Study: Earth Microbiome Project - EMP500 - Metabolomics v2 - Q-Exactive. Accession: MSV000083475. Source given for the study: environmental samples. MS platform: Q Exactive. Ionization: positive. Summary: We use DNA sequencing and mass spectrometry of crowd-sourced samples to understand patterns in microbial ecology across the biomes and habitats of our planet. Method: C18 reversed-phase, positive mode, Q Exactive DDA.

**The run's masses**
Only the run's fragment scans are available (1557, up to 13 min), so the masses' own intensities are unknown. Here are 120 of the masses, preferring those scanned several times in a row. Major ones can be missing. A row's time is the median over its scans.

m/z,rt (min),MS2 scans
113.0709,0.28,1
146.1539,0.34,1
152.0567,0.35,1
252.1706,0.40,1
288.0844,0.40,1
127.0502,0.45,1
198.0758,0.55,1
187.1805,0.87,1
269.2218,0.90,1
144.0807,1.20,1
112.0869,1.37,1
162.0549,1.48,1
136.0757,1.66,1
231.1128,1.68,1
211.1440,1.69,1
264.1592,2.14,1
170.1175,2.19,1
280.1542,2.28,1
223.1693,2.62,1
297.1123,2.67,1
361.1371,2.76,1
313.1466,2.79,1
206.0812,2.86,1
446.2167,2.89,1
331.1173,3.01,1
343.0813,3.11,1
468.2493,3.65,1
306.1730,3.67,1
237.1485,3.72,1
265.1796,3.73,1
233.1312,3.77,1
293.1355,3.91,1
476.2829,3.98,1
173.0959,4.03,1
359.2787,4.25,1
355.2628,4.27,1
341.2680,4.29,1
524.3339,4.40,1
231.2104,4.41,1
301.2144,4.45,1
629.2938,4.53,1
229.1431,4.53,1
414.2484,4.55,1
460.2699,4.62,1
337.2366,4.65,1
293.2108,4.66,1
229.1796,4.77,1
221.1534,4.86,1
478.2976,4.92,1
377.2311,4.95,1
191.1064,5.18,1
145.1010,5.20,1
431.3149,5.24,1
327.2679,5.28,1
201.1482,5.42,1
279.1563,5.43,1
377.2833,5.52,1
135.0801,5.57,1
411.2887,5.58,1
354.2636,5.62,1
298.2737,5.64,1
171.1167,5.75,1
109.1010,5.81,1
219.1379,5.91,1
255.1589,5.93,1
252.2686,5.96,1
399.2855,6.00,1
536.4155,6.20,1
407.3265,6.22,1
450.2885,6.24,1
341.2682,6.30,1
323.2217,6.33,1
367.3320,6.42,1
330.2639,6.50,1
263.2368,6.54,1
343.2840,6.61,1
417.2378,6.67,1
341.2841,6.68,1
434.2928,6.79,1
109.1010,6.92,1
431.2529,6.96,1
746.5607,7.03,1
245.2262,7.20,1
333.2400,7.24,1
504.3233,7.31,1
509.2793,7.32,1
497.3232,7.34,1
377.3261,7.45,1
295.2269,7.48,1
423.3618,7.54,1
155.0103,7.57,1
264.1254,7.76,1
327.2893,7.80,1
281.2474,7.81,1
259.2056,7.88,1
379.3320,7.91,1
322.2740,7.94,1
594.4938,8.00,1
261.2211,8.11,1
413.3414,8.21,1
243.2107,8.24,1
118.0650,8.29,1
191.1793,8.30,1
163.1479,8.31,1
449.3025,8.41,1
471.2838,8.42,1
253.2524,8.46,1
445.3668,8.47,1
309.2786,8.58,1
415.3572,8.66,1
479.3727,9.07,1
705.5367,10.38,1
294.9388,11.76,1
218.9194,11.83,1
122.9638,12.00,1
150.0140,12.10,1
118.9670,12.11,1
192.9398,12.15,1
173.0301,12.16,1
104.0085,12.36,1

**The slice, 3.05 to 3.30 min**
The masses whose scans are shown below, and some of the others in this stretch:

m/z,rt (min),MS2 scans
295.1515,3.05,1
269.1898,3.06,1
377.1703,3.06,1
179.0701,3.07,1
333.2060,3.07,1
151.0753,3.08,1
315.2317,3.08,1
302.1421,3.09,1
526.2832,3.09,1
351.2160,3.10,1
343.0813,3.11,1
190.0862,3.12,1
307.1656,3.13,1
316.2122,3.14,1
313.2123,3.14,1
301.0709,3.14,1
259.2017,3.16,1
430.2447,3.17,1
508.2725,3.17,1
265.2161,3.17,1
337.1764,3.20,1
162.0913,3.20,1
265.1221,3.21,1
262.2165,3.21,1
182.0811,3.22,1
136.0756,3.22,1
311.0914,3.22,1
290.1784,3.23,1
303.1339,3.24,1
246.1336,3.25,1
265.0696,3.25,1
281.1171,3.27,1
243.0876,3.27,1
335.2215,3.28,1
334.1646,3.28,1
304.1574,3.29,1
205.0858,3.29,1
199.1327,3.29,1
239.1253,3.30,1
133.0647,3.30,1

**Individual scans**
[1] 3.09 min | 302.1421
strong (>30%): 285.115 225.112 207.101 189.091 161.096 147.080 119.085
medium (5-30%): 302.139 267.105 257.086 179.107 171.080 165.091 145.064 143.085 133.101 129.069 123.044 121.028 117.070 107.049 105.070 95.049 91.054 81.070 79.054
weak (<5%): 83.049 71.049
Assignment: Ion C14H24NO4S+, likely [M+NH4]+ of C14H20O4S; structure open. Confidence 0.91.
Annotated peaks: m/z 71.049 C4H7O+ | m/z 79.054 C6H7+ | m/z 81.070 C6H9+ | m/z 83.049 C5H7O+ | m/z 91.054 C7H7+ | m/z 95.049 C6H7O+ | m/z 105.070 C8H9+ | m/z 107.049 C7H7O+ | m/z 117.070 C9H9+ | m/z 119.085 C9H11+ | m/z 121.028 C7H5O2+ | m/z 123.044 C7H7O2+ | m/z 129.069 C10H9+ | m/z 133.101 C10H13+ | m/z 143.085 C11H11+ | m/z 145.064 C10H9O+ | m/z 147.080 C10H11O+ | m/z 161.096 C11H13O+ | m/z 165.091 C10H13O2+ | m/z 171.080 C12H11O+ | m/z 179.107 C11H15O2+ | m/z 189.091 C12H13O2+ | m/z 207.101 C12H15O3+ | m/z 225.112 C12H17O4+ | m/z 267.105 C14H19O3S+ | m/z 285.115 C14H21O4S+ | m/z 302.139 precursor

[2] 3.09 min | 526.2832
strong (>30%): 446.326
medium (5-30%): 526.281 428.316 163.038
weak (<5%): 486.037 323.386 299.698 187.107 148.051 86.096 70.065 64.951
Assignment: Best ion formula, uncertain: C27H44NO7S+. This scan alone may not settle the call. Confidence 0.74.
Annotated peaks: m/z 70.065 C4H8N+ | m/z 163.038 C9H7O3+ | m/z 428.316 C27H42NO3+ | m/z 446.326 C27H44NO4+ | m/z 526.281 precursor

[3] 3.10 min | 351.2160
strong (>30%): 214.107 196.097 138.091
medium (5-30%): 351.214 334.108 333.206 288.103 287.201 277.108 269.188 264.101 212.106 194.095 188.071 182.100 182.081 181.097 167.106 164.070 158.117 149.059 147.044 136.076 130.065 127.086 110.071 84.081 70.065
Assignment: Low-mass fragments fit 158.117 C8H16NO2+, 138.091 C8H12NO+, 136.076 C8H10NO+, 130.065 C9H8N+, 127.086 C6H11N2O+, 84.081 C5H10N+, 70.065 C4H8N+.

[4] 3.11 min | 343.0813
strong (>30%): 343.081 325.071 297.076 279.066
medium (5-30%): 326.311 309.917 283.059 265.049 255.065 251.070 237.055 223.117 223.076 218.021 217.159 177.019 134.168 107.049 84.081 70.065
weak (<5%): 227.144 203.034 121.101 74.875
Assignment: C18H15O7+ fits the precursor's mass; [M+H]+ of C18H14O7. Structure not assigned.
Annotated peaks: m/z 107.049 C7H7O+ | m/z 177.019 C9H5O4+ | m/z 203.034 C11H7O4+ | m/z 218.021 C11H6O5+• | m/z 223.076 C15H11O2+ | m/z 237.055 C15H9O3+ | m/z 251.070 C16H11O3+ | m/z 255.065 C15H11O4+ | m/z 265.049 C16H9O4+ | m/z 279.066 C17H11O4+ | m/z 283.059 C16H11O5+ | m/z 297.076 C17H13O5+ | m/z 325.071 C18H13O6+ | m/z 343.081 precursor

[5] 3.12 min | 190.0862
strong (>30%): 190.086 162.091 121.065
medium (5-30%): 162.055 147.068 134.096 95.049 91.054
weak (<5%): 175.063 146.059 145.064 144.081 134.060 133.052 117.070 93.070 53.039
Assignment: The ion is C11H12NO2+. Confidence 1.00.
Annotated peaks: m/z 91.054 C7H7+ | m/z 95.049 C6H7O+ | m/z 117.070 C9H9+ | m/z 121.065 C8H9O+ | m/z 134.096 C9H12N+ | m/z 145.064 C10H9O+ | m/z 146.059 C9H8NO+ | m/z 147.068 C9H9NO+• | m/z 162.055 C9H8NO2+ | m/z 162.091 C10H12NO+ | m/z 190.086 precursor

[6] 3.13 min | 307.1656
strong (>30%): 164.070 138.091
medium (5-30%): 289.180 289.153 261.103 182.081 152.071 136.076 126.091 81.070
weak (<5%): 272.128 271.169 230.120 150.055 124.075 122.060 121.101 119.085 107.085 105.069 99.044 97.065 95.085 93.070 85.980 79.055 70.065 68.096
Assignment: Best ion formula, uncertain: C16H23N2O4+. Confidence 0.72.
Annotated peaks: m/z 81.070 C6H9+ | m/z 97.065 C6H9O+ | m/z 126.091 C7H12NO+ | m/z 136.076 C8H10NO+ | m/z 138.091 C8H12NO+ | m/z 152.071 C8H10NO2+ | m/z 164.070 C9H10NO2+ | m/z 182.081 C9H12NO3+

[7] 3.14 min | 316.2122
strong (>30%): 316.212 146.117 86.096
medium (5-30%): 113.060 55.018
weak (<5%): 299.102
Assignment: Ion C16H30NO5+, likely [M+H]+ of C16H29NO5; structure open. This scan alone may not settle the call. Confidence 0.79.
Structure candidates for C16H29NO5 [M+H]+, most likely first: CC(C)CC(NC(=O)CCCCCCCCC(=O)O)C(=O)O (in silico) 0.08 | CCC(C)C(NC(=O)CCCCCCCCC(=O)O)C(=O)O (in silico) 0.04 | other 0.88
Annotated peaks: m/z 55.018 C3H3O+ | m/z 86.096 C5H12N+ | m/z 113.060 C6H9O2+ | m/z 146.117 C7H16NO2+ | m/z 316.212 precursor

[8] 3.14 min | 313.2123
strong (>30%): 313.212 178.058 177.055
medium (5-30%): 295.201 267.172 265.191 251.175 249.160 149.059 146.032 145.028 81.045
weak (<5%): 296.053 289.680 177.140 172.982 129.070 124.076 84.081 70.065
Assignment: Neutral losses: H2O to 295.201. Low-mass fragments fit 124.076 C7H10NO+, 84.081 C5H10N+, 81.045 C4H5N2+, 70.065 C4H8N+.

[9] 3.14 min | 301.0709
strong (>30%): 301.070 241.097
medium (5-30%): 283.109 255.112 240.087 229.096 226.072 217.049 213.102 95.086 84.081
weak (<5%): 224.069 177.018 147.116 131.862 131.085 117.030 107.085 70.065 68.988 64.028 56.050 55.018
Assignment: Low-mass fragments fit 131.085 C10H11+, 95.086 C7H11+, 84.081 C5H10N+, 70.065 C4H8N+, 56.050 C3H6N+, 55.018 C3H3O+.

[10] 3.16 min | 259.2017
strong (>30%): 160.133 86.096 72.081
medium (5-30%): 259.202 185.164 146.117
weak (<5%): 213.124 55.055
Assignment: Ion C13H27N2O3+, likely [M+H]+ of C13H26N2O3; structure open. Confidence 1.00. Class: Carboxylic acids and derivatives.
Structure candidates for C13H26N2O3 [M+H]+, most likely first: CCOC(=O)C(NC(=O)C(N)C(C)C)C(C)CC (in silico) 0.13 | other 0.87
Annotated peaks: m/z 55.055 C4H7+ | m/z 72.081 C4H10N+ | m/z 86.096 C5H12N+ | m/z 146.117 C7H16NO2+ | m/z 160.133 C8H18NO2+ | m/z 185.164 C10H21N2O+ | m/z 259.202 precursor

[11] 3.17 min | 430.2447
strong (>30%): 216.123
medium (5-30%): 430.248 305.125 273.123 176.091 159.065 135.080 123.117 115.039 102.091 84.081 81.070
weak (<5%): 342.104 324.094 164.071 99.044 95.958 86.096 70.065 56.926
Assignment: Likely COC(=O)CCC(=O)OCCN1C(C)(C)CC(OC(=O)CCC(=O)OC)CC1(C)C (C21H35NO8, [M+H]+). Confidence 0.75.
Structure candidates for C21H35NO8 [M+H]+, most likely first: COC(=O)CCC(=O)OCCN1C(C)(C)CC(OC(=O)CCC(=O)OC)CC1(C)C 0.75 | other 0.25
Annotated peaks: m/z 81.070 C6H9+ | m/z 84.081 C5H10N+ tetrahydropyridinium (piperidine type) | m/z 102.091 C5H12NO+ | m/z 115.039 C5H7O3+ from *C(=O)CCC(=O)OC | m/z 123.117 C9H15+ | m/z 135.080 C9H11O+ | m/z 159.065 C7H11O4+ from *CCOC(=O)CCC(=O)OC | m/z 176.091 C7H14NO4+ | m/z 216.123 C10H18NO4+ | m/z 430.248 precursor

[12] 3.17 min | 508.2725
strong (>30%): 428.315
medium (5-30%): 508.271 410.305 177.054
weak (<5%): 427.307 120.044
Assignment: The ion is C27H42NO6S+. Confidence 0.93. Class: Steroids and steroid derivatives.
Annotated peaks: m/z 120.044 C7H6NO+ | m/z 177.054 C10H9O3+ | m/z 410.305 C27H40NO2+ | m/z 428.315 C27H42NO3+ | m/z 508.271 precursor

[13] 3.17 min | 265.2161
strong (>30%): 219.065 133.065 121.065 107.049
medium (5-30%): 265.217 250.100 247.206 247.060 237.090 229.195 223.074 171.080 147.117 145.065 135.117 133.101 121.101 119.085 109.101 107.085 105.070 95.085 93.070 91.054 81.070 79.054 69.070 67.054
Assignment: The ion is C17H29O2+. Confidence 0.98.
Annotated peaks: m/z 67.054 C5H7+ | m/z 69.070 C5H9+ | m/z 79.054 C6H7+ | m/z 81.070 C6H9+ | m/z 91.054 C7H7+ | m/z 93.070 C7H9+ | m/z 95.085 C7H11+ | m/z 105.070 C8H9+ | m/z 107.049 C7H7O+ | m/z 107.085 C8H11+ | m/z 109.101 C8H13+ | m/z 119.085 C9H11+ | m/z 121.065 C8H9O+ | m/z 133.065 C9H9O+ | m/z 133.101 C10H13+ | m/z 135.117 C10H15+ | m/z 147.117 C11H15+ | m/z 229.195 C17H25+ | m/z 247.206 C17H27O+ | m/z 265.217 precursor

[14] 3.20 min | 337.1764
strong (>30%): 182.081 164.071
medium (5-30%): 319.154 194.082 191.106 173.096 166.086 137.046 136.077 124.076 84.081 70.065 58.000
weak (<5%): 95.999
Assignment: Ion C17H25N2O5+, likely [M+H]+ of C17H24N2O5; structure open. This scan alone may not settle the call. Confidence 0.76.
Annotated peaks: m/z 70.065 C4H8N+ | m/z 84.081 C5H10N+ | m/z 124.076 C7H10NO+ | m/z 164.071 C9H10NO2+ | m/z 166.086 C9H12NO2+ | m/z 173.096 C12H13O+ | m/z 182.081 C9H12NO3+ | m/z 191.106 C12H15O2+ | m/z 194.082 C10H12NO3+

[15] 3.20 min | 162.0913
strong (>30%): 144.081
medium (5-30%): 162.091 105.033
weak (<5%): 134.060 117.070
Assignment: Ion C10H12NO+, likely [M+H]+ of C10H11NO; structure open. Confidence 0.98.
Structure candidates for C10H11NO [M+H]+, most likely first: Indole-3-ethanol, OCCc1c[nH]c2ccccc12 0.41 | 6-methyl-1H-cyclohepta[b]pyrrol-6-ol, CC1(O)C=Cc2cc[nH]c2C=C1 0.04 | other 0.55
Annotated peaks: m/z 105.033 C7H5O+ | m/z 144.081 C10H10N+ | m/z 162.091 precursor

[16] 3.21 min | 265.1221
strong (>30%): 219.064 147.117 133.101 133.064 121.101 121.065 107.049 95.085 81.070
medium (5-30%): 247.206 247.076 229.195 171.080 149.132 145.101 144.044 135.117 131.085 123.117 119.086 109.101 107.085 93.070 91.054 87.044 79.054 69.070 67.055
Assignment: The ion is C18H17O2+. Confidence 1.00.
Structure candidates, most likely first: Oc1ccc(C2Oc3ccc(O)cc3C3CCCC32)cc1 as [M+H-H2O]+ 0.11 | 4-[4-(4-hydroxyphenyl)cyclohexa-1,4-dien-1-yl]phenol, Oc1ccc(C2=CCC(c3ccc(O)cc3)=CC2)cc1 as [M+H]+ 0.09 | 3'-methyl-2,2'-spirobi[1,3-dihydroindene]-1',5,5'-triol, CC1c2cc(O)ccc2C(O)C12Cc1ccc(O)cc1C2 as [M+H-H2O]+ 0.06 | other 0.74
Annotated peaks: m/z 67.055 C5H7+ | m/z 69.070 C5H9+ | m/z 79.054 C6H7+ | m/z 81.070 C6H9+ | m/z 87.044 C4H7O2+ | m/z 91.054 C7H7+ | m/z 93.070 C7H9+ | m/z 95.085 C7H11+ | m/z 107.049 C7H7O+ | m/z 107.085 C8H11+ | m/z 119.086 C9H11+ | m/z 121.065 C8H9O+ | m/z 131.085 C10H11+ | m/z 133.064 C9H9O+ | m/z 133.101 C10H13+ | m/z 145.101 C11H13+ | m/z 171.080 C12H11O+

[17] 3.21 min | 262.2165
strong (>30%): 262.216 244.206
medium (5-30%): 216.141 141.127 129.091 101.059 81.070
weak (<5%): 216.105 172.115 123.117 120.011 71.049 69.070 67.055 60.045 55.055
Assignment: The ion is C17H28NO+. Confidence 0.97.
Annotated peaks: m/z 81.070 C6H9+ | m/z 141.127 C9H17O+ | m/z 244.206 C17H26N+ | m/z 262.216 precursor

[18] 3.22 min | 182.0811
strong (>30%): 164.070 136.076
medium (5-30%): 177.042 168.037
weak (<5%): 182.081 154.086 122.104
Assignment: The ion is C9H12NO3+. Confidence 1.00.
Annotated peaks: m/z 136.076 C8H10NO+ | m/z 164.070 C9H10NO2+ | m/z 182.081 precursor

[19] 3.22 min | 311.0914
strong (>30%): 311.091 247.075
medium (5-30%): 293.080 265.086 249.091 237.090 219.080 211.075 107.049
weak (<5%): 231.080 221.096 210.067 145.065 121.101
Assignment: The ion is C18H15O5+. Confidence 1.00.
Annotated peaks: m/z 107.049 C7H7O+ | m/z 145.065 C10H9O+ | m/z 211.075 C14H11O2+ | m/z 219.080 C16H11O+ | m/z 237.090 C16H13O2+ | m/z 247.075 C17H11O2+ | m/z 249.091 C17H13O2+ | m/z 265.086 C17H13O3+ | m/z 293.080 C18H13O4+ | m/z 311.091 precursor

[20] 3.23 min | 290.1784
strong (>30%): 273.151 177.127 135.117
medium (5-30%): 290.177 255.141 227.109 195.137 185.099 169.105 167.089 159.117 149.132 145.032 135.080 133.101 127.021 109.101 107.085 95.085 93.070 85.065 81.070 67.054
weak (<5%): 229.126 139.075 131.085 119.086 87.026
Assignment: Ion C14H28NO3S+, likely [M+NH4]+ of C14H24O3S; structure open. Confidence 0.74.
Annotated peaks: m/z 67.054 C5H7+ | m/z 81.070 C6H9+ | m/z 85.065 C5H9O+ | m/z 87.026 C4H7S+ | m/z 93.070 C7H9+ | m/z 95.085 C7H11+ | m/z 107.085 C8H11+ | m/z 109.101 C8H13+ | m/z 127.021 C6H7OS+ | m/z 131.085 C10H11+ | m/z 133.101 C10H13+ | m/z 135.080 C9H11O+ | m/z 135.117 C10H15+ | m/z 145.032 C6H9O2S+ | m/z 149.132 C11H17+ | m/z 159.117 C12H15+ | m/z 169.105 C10H17S+ | m/z 177.127 C12H17O+ | m/z 185.099 C10H17OS+ | m/z 195.137 C12H19O2+ | m/z 227.109 C12H19O2S+ | m/z 229.126 C12H21O2S+ | m/z 255.141 C14H23O2S+ | m/z 273.151 C14H25O3S+ | m/z 290.177 precursor

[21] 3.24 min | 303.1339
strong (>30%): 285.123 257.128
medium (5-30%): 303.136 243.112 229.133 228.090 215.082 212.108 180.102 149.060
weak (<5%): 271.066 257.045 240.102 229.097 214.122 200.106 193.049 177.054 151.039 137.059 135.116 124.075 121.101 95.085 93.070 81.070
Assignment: Ion C16H19N2O4+, likely [M+H]+ of C16H18N2O4; structure open. Confidence 0.95.
Structure candidates for C16H18N2O4 [M+H]+, most likely first: C=CC1=C(C)C(=CC2=C(C)C(CCC(=O)O)C(=O)N2)NC1=O 0.38 | C=CC1=C(C)C(=O)NC1=CC1=C(C)C(CCC(=O)O)C(=O)N1 0.35 | other 0.27
Annotated peaks: m/z 149.060 C9H9O2+ | m/z 177.054 C10H9O3+ | m/z 180.102 C10H14NO2+ | m/z 215.082 C12H11N2O2+ | m/z 229.097 C13H13N2O2+ | m/z 229.133 C14H17N2O+ | m/z 243.112 C14H15N2O2+ | m/z 257.128 C15H17N2O2+ | m/z 285.123 C16H17N2O3+ | m/z 303.136 precursor

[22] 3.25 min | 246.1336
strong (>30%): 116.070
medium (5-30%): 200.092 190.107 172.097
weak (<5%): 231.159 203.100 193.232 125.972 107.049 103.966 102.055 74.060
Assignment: Ion C11H20NO5+, likely [M+H]+ of C11H19NO5; structure open. Confidence 0.86. Class: Carboxylic acids and derivatives.
Annotated peaks: m/z 116.070 C5H10NO2+ | m/z 172.097 C8H14NO3+ | m/z 190.107 C8H16NO4+ | m/z 200.092 C9H14NO4+

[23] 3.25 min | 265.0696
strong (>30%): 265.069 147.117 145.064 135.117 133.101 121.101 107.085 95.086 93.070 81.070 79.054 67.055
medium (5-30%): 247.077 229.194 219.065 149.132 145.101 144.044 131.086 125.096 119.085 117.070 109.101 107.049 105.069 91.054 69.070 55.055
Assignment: Neutral losses: CH2O2 to 219.065. Low-mass fragments fit 131.086 C10H11+, 125.096 C8H13O+, 119.085 C9H11+, 117.070 C9H9+, 109.101 C8H13+, 107.085 C8H11+, 107.049 C7H7O+, 105.069 C8H9+, 95.086 C7H11+, 93.070 C7H9+, 91.054 C7H7+, 81.070 C6H9+, 79.054 C6H7+, 69.070 C5H9+, 67.055 C5H7+, 55.055 C4H7+.

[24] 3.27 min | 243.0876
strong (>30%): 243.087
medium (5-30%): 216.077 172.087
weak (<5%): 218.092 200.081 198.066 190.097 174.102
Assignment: lumichrome, C12H10N4O2, [M+H]+, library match (level 2). SMILES Cc1cc2nc3nc(O)nc(O)c3nc2cc1C. Belongs to Organoheterocyclic compounds / Pteridines and derivatives.
Annotated peaks: m/z 172.087 C10H10N3+ | m/z 198.066 C11H8N3O+ | m/z 200.081 C11H10N3O+ | m/z 216.077 C11H10N3O2+ | m/z 243.087 precursor

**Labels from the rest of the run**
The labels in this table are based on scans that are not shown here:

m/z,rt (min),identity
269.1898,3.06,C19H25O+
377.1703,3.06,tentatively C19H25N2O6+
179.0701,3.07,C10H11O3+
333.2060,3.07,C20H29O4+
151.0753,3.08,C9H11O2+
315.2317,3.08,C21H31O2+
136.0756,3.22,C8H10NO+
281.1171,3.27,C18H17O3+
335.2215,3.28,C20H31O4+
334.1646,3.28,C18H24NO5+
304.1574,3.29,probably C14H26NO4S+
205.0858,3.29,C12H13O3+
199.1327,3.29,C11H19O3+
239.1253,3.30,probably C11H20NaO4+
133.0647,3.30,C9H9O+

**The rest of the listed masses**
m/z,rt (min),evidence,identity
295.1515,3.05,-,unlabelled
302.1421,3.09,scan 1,probably C14H20O4S [M+NH4]+
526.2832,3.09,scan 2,tentatively C27H44NO7S+
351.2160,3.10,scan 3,unlabelled
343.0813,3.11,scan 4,probably C18H14O7 [M+H]+
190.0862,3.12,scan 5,C11H12NO2+
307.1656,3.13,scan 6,tentatively C16H23N2O4+
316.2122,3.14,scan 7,probably C16H29NO5 [M+H]+
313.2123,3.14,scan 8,unlabelled
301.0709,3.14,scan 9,unlabelled
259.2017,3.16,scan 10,probably C13H26N2O3 [M+H]+
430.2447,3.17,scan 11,"likely COC(=O)CCC(=O)OCCN1C(C)(C)CC(OC(=O)CCC(=O)OC)CC1(C)C, C21H35NO8 [M+H]+, usually a lab contaminant"
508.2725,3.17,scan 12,C27H42NO6S+
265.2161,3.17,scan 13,C17H29O2+
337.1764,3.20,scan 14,probably C17H24N2O5 [M+H]+
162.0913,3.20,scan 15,probably C10H11NO [M+H]+
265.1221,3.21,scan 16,C18H17O2+
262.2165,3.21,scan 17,C17H28NO+
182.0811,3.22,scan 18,C9H12NO3+
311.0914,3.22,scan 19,C18H15O5+
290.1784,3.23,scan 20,probably C14H24O3S [M+NH4]+
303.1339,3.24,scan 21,probably C16H18N2O4 [M+H]+
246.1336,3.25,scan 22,probably C11H19NO5 [M+H]+
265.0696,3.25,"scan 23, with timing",probably [M+Na]+ of the molecule that gives 243.0876 (putatively lumichrome)
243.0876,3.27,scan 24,"putatively lumichrome, C12H10N4O2 [M+H]+"

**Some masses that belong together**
- At 3.27 min, 2 masses probably come from one molecule, putatively lumichrome (C12H10N4O2): 243.0876 [M+H]+ and 265.0696 [M+Na]+.